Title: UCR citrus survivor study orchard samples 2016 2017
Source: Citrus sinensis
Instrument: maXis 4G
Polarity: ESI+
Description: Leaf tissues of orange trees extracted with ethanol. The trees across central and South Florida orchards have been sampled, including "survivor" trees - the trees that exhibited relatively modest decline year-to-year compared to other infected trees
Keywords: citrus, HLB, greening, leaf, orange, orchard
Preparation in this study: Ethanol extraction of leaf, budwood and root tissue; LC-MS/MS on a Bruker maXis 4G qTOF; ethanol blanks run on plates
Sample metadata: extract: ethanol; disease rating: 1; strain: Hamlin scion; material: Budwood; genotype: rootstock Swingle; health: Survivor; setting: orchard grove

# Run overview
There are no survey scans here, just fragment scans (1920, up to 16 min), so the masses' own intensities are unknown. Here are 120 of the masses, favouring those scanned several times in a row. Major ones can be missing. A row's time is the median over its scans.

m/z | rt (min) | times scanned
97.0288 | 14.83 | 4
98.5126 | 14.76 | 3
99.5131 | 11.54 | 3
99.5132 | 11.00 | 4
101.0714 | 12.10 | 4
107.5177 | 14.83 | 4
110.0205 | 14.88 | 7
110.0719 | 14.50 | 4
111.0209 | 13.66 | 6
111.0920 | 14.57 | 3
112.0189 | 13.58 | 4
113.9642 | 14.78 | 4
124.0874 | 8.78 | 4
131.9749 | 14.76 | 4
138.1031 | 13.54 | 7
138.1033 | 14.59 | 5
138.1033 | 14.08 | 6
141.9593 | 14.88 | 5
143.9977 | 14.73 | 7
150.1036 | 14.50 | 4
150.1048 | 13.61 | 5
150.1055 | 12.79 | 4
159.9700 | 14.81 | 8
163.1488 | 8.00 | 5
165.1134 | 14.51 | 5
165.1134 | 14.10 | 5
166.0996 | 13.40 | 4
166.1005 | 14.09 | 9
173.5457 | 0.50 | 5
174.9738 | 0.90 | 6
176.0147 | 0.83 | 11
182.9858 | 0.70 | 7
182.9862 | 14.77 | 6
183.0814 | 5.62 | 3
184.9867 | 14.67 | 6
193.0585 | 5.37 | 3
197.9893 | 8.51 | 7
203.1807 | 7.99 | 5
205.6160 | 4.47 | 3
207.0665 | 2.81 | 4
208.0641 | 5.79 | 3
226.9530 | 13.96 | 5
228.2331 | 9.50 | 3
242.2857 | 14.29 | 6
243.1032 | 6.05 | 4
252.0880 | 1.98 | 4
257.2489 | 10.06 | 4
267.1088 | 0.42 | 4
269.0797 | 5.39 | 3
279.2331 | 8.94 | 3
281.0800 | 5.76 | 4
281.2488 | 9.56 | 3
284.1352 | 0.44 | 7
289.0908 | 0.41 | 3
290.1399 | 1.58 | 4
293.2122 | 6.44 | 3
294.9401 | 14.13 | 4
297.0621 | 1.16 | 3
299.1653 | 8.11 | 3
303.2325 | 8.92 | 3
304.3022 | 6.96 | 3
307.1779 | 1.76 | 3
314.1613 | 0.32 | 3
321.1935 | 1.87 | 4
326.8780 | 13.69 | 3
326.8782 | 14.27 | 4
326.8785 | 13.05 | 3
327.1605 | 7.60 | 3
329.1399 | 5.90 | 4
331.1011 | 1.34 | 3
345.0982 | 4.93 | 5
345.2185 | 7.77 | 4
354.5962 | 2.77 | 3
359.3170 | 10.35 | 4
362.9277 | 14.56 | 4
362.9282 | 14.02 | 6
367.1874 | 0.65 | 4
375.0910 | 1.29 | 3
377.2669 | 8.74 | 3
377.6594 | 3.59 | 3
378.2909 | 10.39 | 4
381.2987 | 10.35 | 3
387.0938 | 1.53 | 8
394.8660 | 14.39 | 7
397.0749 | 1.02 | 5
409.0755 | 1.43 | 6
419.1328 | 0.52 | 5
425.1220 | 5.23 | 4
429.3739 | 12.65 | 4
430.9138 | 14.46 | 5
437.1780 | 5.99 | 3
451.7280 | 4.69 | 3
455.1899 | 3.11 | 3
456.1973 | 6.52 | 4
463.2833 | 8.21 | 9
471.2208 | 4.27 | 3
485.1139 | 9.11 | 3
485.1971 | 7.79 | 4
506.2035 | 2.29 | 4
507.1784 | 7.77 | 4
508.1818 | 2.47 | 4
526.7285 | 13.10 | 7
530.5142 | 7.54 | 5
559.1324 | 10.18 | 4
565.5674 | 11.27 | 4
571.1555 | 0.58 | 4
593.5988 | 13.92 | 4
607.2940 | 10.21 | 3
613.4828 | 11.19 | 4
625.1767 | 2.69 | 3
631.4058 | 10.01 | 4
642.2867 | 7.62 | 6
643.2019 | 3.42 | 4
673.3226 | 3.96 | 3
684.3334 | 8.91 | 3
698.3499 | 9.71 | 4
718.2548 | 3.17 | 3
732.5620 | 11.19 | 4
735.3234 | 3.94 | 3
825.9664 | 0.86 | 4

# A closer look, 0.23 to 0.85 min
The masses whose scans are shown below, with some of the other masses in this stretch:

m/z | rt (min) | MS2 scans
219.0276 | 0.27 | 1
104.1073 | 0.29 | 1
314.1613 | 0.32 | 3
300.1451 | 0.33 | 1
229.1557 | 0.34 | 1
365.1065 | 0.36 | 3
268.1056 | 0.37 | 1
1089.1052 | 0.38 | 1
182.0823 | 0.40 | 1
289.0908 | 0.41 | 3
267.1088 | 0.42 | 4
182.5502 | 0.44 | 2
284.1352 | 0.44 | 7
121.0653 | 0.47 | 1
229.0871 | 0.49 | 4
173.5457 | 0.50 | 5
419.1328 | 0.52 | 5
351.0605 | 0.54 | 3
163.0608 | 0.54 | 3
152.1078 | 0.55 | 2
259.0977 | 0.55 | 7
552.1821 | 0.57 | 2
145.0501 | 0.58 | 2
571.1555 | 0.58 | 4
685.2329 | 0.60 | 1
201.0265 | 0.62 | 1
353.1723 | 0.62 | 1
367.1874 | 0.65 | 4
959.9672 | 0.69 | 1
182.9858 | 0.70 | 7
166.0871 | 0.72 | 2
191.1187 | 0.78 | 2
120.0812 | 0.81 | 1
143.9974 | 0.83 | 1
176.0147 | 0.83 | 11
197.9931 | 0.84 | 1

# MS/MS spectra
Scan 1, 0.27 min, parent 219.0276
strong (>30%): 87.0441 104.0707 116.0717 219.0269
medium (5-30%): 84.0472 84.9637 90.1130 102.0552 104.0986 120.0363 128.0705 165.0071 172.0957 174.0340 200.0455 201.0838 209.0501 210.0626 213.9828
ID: Low-mass fragments fit 102.0552 C4H8NO2+.

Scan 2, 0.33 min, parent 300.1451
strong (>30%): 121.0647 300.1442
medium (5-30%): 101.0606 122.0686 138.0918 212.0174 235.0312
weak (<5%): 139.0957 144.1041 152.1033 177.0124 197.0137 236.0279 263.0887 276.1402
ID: Likely formula C14H21NO6 ([M+H]+, ion C14H22NO6+). This scan alone may not settle the call.
Peaks: 300.1442 = precursor; 144.1041 = C7H14NO2+; 138.0918 = C8H12NO+; 121.0647 = C8H9O+; 101.0606 = C5H9O2+
Structure candidates for C14H21NO6 [M+H]+, most likely first: NCCc1ccc(OC2OC(CO)C(O)C(O)C2O)cc1 (in silico) 0.12; other 0.88

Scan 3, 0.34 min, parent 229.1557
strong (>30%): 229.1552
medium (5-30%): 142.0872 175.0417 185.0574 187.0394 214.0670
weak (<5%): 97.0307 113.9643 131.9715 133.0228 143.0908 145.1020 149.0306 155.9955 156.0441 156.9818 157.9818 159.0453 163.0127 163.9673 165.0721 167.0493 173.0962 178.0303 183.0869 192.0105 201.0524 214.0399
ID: Tentative composition C11H21N2O3+. This scan alone may not settle the call.

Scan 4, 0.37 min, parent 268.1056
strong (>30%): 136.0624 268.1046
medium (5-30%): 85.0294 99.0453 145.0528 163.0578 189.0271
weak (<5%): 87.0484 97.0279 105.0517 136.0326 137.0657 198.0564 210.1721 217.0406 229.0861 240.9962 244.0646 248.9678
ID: Tentatively Adenosine, Nc1ncnc2c1ncn2C1OC(CO)C(O)C1O or a related isomer (C10H13N5O4, [M+H]+).
Peaks: 268.1046 = precursor; 136.0624 = C5H6N5+; 99.0453 = C5H7O2+; 85.0294 = C4H5O2+
Structure candidates for C10H13N5O4 [M+H]+, most likely first: Adenosine, Nc1ncnc2c1ncn2C1OC(CO)C(O)C1O 0.50; other 0.50

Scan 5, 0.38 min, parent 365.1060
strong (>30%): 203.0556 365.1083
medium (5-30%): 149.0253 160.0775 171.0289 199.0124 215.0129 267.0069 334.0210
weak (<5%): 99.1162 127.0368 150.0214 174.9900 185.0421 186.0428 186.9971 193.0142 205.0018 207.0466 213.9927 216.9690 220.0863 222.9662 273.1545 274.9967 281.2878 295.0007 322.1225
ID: Tentative composition C12H22NaO11+. This scan alone may not settle the call.

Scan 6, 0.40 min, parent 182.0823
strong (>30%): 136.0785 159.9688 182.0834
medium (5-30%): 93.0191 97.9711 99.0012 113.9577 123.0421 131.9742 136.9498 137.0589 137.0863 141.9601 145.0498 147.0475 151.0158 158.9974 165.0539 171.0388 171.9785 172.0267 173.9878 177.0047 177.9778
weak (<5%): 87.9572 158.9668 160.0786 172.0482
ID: Tentative composition C9H12NO3+. Some main peaks are unassigned, so the spectrum may be mixed.

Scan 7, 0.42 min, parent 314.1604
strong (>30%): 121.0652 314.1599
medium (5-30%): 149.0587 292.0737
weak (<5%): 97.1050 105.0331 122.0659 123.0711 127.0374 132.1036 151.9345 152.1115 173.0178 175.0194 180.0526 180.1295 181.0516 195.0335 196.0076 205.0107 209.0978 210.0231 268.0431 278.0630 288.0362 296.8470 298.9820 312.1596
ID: Ion formula C15H24NO6+; adduct and structure open. This scan alone may not settle the call.
Peaks: 314.1599 = precursor; 180.0526 = C5H10NO6+; 132.1036 = C6H14NO2+; 121.0652 = C8H9O+; 105.0331 = C7H5O+

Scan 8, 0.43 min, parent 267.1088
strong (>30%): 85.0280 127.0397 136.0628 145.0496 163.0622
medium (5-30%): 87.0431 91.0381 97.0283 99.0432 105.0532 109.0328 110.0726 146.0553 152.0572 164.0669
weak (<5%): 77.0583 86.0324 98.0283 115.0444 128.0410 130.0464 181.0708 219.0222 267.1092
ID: Tentative composition C10H19O8+.
Peaks: 267.1092 = precursor; 163.0622 = C6H11O5+; 145.0496 = C6H9O4+; 127.0397 = C6H7O3+; 99.0432 = C5H7O2+; 97.0283 = C5H5O2+; 91.0381 = C3H7O3+; 87.0431 = C4H7O2+; 85.0280 = C4H5O2+

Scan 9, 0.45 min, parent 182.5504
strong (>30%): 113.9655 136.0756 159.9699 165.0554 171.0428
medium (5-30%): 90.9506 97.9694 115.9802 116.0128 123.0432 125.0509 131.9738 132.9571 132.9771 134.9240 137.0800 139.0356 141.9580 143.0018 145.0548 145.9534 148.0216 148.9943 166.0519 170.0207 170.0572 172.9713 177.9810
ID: Reads as inorganic or metal-containing ion. This scan alone may not settle the call.

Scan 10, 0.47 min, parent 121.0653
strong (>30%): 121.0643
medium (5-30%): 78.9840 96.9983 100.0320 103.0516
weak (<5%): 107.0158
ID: Ion formula C8H9O+; adduct and structure open. This scan alone may not settle the call.

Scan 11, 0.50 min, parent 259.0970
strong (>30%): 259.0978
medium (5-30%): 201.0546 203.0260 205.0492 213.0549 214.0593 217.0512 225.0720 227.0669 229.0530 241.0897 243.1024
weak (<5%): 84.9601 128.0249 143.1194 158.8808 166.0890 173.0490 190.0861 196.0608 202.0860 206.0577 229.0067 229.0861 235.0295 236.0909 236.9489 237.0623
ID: Ion formula C15H15O4+; adduct and structure open.

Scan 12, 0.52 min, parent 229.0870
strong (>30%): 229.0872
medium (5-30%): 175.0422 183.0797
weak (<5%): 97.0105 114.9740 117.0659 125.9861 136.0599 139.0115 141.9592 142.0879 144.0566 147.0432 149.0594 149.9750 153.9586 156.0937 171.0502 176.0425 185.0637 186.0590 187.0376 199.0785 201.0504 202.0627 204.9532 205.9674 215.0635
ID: Tentative composition C14H13O3+.

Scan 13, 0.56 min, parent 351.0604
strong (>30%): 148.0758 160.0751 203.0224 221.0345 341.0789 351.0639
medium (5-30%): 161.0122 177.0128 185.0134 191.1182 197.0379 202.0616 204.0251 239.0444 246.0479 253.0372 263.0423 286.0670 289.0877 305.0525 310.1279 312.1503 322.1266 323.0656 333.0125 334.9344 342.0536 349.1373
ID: Precursor loses CO to 323.0656, CH2O2 to 305.0525. Candidate ion formulas, none certain: C11H16N2O9P+ 0.26; C16H12N2NaO6+ 0.09.

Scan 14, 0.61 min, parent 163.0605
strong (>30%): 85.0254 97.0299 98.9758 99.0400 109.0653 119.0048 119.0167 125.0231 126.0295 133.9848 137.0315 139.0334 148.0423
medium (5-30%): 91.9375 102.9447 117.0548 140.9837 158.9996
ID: Ion formula C6H11O5+; adduct and structure open. Some main peaks are unassigned, so the spectrum may be mixed.

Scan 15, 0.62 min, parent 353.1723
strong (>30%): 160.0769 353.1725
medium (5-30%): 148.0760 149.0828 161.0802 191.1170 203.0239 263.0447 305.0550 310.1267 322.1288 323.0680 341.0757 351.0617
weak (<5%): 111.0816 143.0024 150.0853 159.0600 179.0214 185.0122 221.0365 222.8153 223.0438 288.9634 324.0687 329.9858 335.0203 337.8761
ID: Tentative composition C17H25N2O6+. This scan alone may not settle the call.
Peaks: 353.1725 = precursor; 322.1288 = C16H20NO6+ loss of CH5N; 191.1170 = C11H15N2O+; 160.0769 = C10H10NO+; 149.0828 = C6H13O4+; 148.0760 = C9H10NO+; 111.0816 = C7H11O+
Structure candidates for C17H24N2O6 [M+H]+, most likely first: CNCCc1c[nH]c2ccc(OC3OC(CO)C(O)C(O)C3O)cc12 0.10; COC1OC(CO)C(O)C(NCCc2c[nH]c3ccc(O)cc23)C1O 0.06; other 0.84

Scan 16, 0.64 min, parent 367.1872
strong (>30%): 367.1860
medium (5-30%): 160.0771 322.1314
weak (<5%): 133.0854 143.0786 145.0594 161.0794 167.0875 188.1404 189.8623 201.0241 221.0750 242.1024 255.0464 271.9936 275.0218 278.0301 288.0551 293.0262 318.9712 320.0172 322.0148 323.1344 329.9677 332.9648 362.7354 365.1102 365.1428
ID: Likely formula C18H26N2O6 ([M+H]+, ion C18H27N2O6+). This scan alone may not settle the call.
Peaks: 367.1860 = precursor; 322.1314 = C16H20NO6+ loss of C2H7N; 242.1024 = C11H16NO5+; 167.0875 = C13H11+; 160.0771 = C10H10NO+; 133.0854 = C6H13O3+
Structure candidates for C18H26N2O6 [M+H]+, most likely first: CN(C)CCc1c[nH]c2ccc(OC3OC(CO)C(O)C(O)C3O)cc12 0.48; CN(C)CCc1c[nH]c2cc(OC3OC(CO)C(O)C(O)C3O)ccc12 0.17; other 0.35

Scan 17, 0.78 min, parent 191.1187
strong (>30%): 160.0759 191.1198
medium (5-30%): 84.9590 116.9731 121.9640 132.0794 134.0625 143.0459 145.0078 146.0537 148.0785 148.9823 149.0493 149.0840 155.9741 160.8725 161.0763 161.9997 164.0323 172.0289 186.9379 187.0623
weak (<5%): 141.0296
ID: Likely formula C11H14N2O ([M+H]+, ion C11H15N2O+).
Peaks: 191.1198 = precursor; 160.0759 = C10H10NO+ loss of CH5N
Structure candidates for C11H14N2O [M+H]+, most likely first: N-Methylserotonin, CNCCc1c[nH]c2ccc(O)cc12 0.38; Norpsilocin, CNCCc1c[nH]c2cccc(O)c12 0.13; alline, CN1CCC2(O)c3ccccc3NC12 0.03; other 0.46

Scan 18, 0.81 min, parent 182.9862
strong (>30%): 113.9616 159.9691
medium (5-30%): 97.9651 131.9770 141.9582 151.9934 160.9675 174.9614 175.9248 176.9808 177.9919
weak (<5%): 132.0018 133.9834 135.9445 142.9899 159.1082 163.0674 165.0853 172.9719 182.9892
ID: Reads as inorganic or metal-containing ion.

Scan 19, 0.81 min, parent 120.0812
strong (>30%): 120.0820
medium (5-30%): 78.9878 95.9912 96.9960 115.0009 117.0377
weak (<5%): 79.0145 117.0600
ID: Tentative composition C8H10N+. This scan alone may not settle the call.

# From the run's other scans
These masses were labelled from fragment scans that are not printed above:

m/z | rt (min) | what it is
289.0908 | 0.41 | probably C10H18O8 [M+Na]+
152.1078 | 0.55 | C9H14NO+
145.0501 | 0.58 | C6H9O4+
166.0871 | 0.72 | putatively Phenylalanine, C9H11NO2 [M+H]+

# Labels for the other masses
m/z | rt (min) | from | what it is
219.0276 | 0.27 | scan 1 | unknown
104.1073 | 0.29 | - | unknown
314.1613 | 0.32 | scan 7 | probably C15H24NO6+
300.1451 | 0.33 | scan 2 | probably C14H21NO6 [M+H]+
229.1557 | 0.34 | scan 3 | tentatively C11H21N2O3+
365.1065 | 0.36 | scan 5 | tentatively C12H22NaO11+
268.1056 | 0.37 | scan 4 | tentatively Adenosine or an isomer, C10H13N5O4 [M+H]+
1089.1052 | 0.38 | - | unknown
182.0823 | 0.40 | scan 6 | tentatively C9H12NO3+ (the spectrum may be mixed)
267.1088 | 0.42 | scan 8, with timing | probably [M+H]+ of the molecule that gives 289.0908 (C10H18O8)
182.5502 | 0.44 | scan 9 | probably an inorganic or metal-containing ion
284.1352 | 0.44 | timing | probably [M+NH4]+ of the molecule that gives 289.0908 (C10H18O8)
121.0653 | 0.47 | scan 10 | probably C8H9O+
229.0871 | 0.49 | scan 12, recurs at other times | tentatively C14H13O3+ (perhaps background, or a peak's tail)
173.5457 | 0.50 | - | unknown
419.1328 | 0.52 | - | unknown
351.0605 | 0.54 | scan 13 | unknown
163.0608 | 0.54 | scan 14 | probably C6H11O5+ (the spectrum may be mixed)
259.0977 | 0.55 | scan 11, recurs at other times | probably C15H15O4+ (perhaps background, or a peak's tail)
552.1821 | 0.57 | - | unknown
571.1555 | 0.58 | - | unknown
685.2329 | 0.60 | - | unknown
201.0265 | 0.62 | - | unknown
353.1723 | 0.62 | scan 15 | tentatively C17H25N2O6+
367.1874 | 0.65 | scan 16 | probably C18H26N2O6 [M+H]+
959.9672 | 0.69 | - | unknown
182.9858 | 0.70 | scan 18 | probably an inorganic or metal-containing ion
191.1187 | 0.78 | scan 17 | probably C11H14N2O [M+H]+
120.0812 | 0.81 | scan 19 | tentatively C8H10N+
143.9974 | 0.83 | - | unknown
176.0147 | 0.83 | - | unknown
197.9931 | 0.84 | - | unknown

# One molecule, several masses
- At 0.41 min, 3 masses probably come from one molecule, C10H18O8: 289.0908 [M+Na]+, 267.1088 [M+H]+ and 284.1352 [M+NH4]+.